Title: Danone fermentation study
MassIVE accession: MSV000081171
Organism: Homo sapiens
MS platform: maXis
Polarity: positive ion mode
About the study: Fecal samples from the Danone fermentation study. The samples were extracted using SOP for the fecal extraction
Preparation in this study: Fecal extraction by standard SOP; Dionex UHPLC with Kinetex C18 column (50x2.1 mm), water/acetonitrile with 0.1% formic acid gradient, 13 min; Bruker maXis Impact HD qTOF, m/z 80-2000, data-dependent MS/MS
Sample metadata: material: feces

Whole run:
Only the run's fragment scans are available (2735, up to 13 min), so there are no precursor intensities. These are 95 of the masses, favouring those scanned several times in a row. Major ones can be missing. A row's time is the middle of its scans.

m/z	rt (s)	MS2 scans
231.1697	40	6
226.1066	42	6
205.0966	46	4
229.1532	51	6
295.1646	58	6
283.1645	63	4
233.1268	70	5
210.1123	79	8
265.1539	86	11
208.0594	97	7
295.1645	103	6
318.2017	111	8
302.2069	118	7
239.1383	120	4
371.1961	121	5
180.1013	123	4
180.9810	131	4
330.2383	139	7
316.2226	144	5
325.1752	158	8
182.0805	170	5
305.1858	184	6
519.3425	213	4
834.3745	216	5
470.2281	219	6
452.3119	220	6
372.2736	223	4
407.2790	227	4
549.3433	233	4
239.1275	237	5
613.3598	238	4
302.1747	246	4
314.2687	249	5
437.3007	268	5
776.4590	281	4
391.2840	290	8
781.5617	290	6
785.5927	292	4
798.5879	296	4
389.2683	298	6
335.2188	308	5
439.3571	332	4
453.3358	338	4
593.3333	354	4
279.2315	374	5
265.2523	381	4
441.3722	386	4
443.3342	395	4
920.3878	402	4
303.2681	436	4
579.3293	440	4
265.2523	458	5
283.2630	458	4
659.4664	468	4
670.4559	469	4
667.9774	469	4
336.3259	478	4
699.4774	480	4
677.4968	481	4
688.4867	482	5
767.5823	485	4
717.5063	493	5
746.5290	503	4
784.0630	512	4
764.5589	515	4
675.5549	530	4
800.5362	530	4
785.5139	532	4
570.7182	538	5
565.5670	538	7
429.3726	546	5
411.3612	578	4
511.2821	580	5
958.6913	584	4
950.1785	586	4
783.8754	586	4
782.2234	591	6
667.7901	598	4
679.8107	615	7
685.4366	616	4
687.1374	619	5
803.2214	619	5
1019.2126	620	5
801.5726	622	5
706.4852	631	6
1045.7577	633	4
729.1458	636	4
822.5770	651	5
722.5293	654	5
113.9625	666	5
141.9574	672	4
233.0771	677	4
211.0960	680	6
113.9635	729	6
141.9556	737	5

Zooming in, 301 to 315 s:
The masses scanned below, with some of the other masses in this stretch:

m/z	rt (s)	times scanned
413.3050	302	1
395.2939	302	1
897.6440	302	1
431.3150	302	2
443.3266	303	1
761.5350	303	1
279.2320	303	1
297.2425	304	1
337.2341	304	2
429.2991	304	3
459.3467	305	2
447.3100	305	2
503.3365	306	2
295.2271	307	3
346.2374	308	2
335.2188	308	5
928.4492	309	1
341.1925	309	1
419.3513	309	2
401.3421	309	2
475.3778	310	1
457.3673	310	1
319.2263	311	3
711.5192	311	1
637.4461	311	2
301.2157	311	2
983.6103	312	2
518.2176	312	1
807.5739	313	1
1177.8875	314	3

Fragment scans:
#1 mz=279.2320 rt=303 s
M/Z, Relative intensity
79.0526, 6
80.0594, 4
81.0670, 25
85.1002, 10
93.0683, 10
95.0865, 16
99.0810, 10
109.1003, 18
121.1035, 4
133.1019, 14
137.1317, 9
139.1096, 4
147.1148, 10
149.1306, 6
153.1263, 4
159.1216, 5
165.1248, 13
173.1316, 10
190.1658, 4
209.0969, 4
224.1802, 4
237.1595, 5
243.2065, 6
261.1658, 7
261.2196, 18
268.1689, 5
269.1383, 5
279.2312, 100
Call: Ion formula C18H31O2+; adduct and structure open.

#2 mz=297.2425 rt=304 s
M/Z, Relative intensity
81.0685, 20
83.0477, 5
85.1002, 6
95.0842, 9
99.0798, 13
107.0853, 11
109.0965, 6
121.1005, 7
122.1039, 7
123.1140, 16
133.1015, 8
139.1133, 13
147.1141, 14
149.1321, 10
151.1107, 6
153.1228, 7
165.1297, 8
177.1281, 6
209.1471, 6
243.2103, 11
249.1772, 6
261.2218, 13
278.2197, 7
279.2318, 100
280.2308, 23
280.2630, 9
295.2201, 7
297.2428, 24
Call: Ion formula C18H33O3+; adduct and structure open.

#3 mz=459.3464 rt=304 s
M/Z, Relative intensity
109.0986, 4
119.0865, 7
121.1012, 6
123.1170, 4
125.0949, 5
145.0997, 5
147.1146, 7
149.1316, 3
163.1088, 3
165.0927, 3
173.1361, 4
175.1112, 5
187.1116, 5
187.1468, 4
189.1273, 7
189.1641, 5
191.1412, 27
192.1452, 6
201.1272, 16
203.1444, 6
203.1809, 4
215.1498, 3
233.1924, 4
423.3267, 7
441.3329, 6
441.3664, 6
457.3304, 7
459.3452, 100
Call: Ion C29H47O4+, likely [M+H]+ of C29H46O4; structure open.
Peak assignments: 121.1012 = C9H13+; 123.1170 = C9H15+; 125.0949 = C8H13O+; 145.0997 = C11H13+; 149.1316 = C11H17+; 175.1112 = C12H15O+; 187.1116 = C13H15O+; 187.1468 = C14H19+; 189.1273 = C13H17O+; 191.1412 = C13H19O+; 201.1272 = C14H17O+; 441.3329 = C29H45O3+ (loss of H2O); 459.3452 = C29H47O4+ precursor

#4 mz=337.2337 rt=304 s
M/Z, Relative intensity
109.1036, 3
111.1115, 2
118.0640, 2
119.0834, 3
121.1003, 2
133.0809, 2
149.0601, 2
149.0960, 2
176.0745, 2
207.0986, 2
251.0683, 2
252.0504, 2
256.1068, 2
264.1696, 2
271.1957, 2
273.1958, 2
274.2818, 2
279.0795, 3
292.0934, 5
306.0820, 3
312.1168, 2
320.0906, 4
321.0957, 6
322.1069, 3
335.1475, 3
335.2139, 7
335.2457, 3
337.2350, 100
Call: Ion formula probably C18H34NaO4+. This scan alone may not settle the call.

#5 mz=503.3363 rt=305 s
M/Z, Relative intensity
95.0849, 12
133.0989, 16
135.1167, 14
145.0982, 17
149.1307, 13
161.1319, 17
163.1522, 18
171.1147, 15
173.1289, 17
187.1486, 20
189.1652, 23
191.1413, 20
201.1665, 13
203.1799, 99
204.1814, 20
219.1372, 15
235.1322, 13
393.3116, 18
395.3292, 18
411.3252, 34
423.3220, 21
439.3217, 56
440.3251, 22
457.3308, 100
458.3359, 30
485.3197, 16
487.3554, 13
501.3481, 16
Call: Ion formula C30H47O6+; adduct and structure open. This scan alone may not settle the call.

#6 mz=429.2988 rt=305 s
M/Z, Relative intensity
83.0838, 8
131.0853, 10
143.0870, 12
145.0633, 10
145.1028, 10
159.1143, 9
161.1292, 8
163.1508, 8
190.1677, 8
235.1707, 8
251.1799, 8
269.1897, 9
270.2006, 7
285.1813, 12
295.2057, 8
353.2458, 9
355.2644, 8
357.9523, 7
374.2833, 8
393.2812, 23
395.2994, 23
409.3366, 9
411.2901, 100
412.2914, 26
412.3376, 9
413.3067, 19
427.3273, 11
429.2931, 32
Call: Ion formula probably C27H41O4+.

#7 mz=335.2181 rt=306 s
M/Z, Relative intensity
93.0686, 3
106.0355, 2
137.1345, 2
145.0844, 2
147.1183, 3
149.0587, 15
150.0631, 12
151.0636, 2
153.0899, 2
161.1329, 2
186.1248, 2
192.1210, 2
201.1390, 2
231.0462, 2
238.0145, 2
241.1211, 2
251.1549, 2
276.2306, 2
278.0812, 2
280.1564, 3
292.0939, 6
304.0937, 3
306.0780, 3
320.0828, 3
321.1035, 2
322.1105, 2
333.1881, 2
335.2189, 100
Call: Ion formula C18H32NaO4+; adduct and structure open. This scan alone may not settle the call.

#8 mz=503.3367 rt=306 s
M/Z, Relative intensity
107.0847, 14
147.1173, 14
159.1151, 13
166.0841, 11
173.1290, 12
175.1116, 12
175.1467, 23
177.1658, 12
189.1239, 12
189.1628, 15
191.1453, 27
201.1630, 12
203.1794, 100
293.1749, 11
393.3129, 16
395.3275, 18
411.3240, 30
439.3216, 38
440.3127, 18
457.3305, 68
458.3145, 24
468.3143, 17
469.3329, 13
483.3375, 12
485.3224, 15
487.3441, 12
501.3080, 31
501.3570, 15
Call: Ion formula C30H47O6+; adduct and structure open.
Structure candidates for C30H46O6 [M+H]+, most likely first: 0.26 Medicagenic acid, CC1(C)CCC2(C(=O)O)CCC3(C)C(=CCC4C5(C)CC(O)C(O)C(C)(C(=O)O)C5CCC43C)C2C1; 0.06 C=C(CO)C1CCC2(C(=O)O)CCC3(C)C(CCC4C5(C)CCC(O)C(C)(C(=O)O)C5CCC43C)C12; 0.68 not listed
Peak assignments: 107.0847 = C8H11+; 159.1151 = C12H15+; 175.1116 = C12H15O+; 175.1467 = C13H19+; 189.1628 = C14H21+; 201.1630 = C15H21+; 203.1794 = C15H23+; 393.3129 = C28H41O+; 395.3275 = C28H43O+; 411.3240 = C28H43O2+ (loss of C2H4O4); 457.3305 = C29H45O4+ (loss of CH2O2); 485.3224 = C30H45O5+ (loss of H2O)

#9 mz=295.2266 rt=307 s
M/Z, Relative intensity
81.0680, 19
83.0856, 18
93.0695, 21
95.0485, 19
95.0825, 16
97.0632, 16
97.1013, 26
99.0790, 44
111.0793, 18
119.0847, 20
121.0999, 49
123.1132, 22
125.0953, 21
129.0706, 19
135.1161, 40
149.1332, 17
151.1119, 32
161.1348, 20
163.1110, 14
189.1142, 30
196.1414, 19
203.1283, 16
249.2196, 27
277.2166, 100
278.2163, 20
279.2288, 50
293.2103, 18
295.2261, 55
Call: Ion formula C18H31O3+; adduct and structure open.

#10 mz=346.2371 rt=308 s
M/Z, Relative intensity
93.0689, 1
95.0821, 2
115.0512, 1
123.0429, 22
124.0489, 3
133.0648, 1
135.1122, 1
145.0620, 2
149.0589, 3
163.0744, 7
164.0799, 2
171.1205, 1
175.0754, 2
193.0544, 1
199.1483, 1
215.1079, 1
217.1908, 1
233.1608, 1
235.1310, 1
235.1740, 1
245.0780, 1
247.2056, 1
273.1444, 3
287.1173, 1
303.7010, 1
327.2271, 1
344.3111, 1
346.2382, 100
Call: By mass alone: 135.1122 C5H15N2O2+, 93.0689 C7H9+. Formula candidates: C21H32NO3+, score 0.20. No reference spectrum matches.

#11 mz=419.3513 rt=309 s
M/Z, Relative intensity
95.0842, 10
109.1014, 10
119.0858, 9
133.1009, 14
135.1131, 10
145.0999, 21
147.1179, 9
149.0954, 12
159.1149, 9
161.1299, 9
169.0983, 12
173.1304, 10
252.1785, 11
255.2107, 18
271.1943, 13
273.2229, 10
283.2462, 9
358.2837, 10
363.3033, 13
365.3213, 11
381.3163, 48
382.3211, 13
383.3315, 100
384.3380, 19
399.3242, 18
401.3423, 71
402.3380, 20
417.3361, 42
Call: Ion C27H47O3+, likely [M+H]+ of C27H46O3; structure open.

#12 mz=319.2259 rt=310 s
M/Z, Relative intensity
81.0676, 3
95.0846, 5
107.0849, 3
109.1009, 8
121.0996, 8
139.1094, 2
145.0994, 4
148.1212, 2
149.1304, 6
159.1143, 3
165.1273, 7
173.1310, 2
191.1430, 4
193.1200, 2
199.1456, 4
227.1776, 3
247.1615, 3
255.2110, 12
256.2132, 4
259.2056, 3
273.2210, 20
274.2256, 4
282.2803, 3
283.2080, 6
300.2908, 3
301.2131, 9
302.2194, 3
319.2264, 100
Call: Ion formula C20H31O3+; adduct and structure open. This scan alone may not settle the call.

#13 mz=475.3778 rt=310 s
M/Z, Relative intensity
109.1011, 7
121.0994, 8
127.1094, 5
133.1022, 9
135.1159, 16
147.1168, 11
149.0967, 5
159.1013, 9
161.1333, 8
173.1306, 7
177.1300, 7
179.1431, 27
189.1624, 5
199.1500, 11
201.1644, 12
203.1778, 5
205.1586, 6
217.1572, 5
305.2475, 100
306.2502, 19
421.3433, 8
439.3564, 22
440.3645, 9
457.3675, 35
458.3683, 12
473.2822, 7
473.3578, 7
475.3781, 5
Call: Ion formula C30H51O4+; adduct and structure open. Another ion of the same compound would help confirm this.

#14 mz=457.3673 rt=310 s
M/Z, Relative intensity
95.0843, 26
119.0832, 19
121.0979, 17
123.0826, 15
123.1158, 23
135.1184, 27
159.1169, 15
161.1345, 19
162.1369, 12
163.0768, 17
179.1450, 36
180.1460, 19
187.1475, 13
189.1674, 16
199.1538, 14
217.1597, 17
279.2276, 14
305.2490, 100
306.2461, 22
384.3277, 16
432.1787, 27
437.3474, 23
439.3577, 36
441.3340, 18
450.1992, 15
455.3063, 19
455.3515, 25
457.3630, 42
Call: Ion formula C30H49O3+; adduct and structure open.

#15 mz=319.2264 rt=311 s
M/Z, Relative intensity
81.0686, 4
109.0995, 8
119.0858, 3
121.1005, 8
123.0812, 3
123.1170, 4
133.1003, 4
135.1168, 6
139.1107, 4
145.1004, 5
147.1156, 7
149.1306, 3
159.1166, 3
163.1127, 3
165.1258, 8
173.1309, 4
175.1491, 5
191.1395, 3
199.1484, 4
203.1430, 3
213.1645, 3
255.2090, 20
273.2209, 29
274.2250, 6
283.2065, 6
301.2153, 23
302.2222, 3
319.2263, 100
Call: Ion C20H31O3+, likely [M+H]+ of C20H30O3; structure open.
Structure candidates, most likely first: 0.23 Isosteviol, CC12CCC3C(CCC4C(C)(C(=O)O)CCCC34C)(CC1=O)C2 as [M+H]+; 0.12 Steviol, C=C1CC23CCC4C(C)(C(=O)O)CCCC4(C)C2CCC1(O)C3 as [M+H]+; 0.08 C=C1CCC2C(C)(C(=O)O)CCCC2(C)C1CCC(=CCO)CO as [M+H-H2O]+; 0.57 not listed
Peak assignments: 81.0686 = C6H9+; 119.0858 = C9H11+; 121.1005 = C9H13+; 123.1170 = C9H15+; 133.1003 = C10H13+; 135.1168 = C10H15+; 139.1107 = C9H15O+; 145.1004 = C11H13+; 147.1156 = C11H15+; 159.1166 = C12H15+; 165.1258 = C11H17O+; 173.1309 = C13H17+; 255.2090 = C19H27+ (loss of CH2O2 + H2O); 273.2209 = C19H29O+ (loss of CH2O2); 301.2153 = C20H29O2+ (loss of H2O); 302.2222 = C20H30O2+•; 319.2263 = C20H31O3+ precursor

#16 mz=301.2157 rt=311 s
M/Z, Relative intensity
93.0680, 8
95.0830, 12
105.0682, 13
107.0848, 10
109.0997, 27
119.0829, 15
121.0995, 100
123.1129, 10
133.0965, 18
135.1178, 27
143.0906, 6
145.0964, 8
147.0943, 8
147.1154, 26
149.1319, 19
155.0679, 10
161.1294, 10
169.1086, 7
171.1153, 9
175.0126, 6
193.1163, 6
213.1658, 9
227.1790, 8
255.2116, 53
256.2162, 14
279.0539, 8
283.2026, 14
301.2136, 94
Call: Comes out with scan 15, and the two masses fit one molecule, C20H30O3, as [M+H]+ there and [M+H-H2O]+ here. The ion is then C20H29O2+.

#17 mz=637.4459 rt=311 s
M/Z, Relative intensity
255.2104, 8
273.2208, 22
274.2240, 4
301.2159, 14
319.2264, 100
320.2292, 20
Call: Comes out with scan 15, and together they fit one molecule, C20H30O3, as [M+H]+ there and [2M+H]+ here. The ion is then C40H61O6+.

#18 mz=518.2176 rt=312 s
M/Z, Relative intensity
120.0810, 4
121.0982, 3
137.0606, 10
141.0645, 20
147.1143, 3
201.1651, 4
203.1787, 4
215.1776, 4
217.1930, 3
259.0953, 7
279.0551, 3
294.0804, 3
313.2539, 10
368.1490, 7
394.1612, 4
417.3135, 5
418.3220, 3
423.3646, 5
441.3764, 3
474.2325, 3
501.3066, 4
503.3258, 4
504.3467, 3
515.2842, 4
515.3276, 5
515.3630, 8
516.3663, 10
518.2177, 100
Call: By mass alone: 141.0645 C6H9N2O2+. Formula: undetermined. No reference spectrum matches.

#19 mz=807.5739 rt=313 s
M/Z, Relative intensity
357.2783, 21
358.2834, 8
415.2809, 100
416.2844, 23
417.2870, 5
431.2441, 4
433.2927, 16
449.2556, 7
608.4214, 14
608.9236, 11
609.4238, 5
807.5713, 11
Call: Ion formula C48H80NaO8+; adduct and structure open. This scan alone may not settle the call.
Peak assignments: 357.2783 = C24H37O2+; 433.2927 = C26H41O5+; 807.5713 = C48H80NaO8+ precursor

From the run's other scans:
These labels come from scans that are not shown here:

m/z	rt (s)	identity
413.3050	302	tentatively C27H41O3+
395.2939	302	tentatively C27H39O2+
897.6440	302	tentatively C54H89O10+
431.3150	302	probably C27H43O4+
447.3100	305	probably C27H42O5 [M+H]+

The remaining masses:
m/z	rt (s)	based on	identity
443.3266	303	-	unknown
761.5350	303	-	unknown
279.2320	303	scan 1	probably C18H31O2+
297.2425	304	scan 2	probably C18H33O3+
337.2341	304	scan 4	tentatively C18H34NaO4+
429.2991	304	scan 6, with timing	probably [M+H-H2O]+ of the molecule that gives 447.3100 (C27H42O5)
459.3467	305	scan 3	probably C29H46O4 [M+H]+
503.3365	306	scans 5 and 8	probably C30H47O6+
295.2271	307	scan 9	probably C18H31O3+
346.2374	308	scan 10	unknown
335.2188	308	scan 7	probably C18H32NaO4+
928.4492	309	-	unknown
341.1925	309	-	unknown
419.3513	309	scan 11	probably C27H46O3 [M+H]+
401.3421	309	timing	probably [M+H-H2O]+ of the molecule that gives 419.3513 (C27H46O3)
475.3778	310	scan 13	probably C30H51O4+
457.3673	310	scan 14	probably C30H49O3+
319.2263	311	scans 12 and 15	probably C20H30O3 [M+H]+
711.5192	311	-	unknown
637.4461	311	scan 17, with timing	probably [2M+H]+ of the molecule that gives 319.2263 (C20H30O3)
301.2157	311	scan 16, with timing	probably [M+H-H2O]+ of the molecule that gives 319.2263 (C20H30O3)
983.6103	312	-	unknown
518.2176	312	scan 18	unknown
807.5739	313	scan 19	probably C48H80NaO8+
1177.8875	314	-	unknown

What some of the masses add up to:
- At 305 s, 2 masses probably come from one molecule, C27H42O5: 447.3100 [M+H]+ and 429.2991 [M+H-H2O]+.
- At 309 s, 2 masses probably come from one molecule, C27H46O3: 419.3513 [M+H]+ and 401.3421 [M+H-H2O]+.
- At 311 s, 3 masses probably come from one molecule, C20H30O3: 319.2263 [M+H]+, 301.2157 [M+H-H2O]+ and 637.4461 [2M+H]+.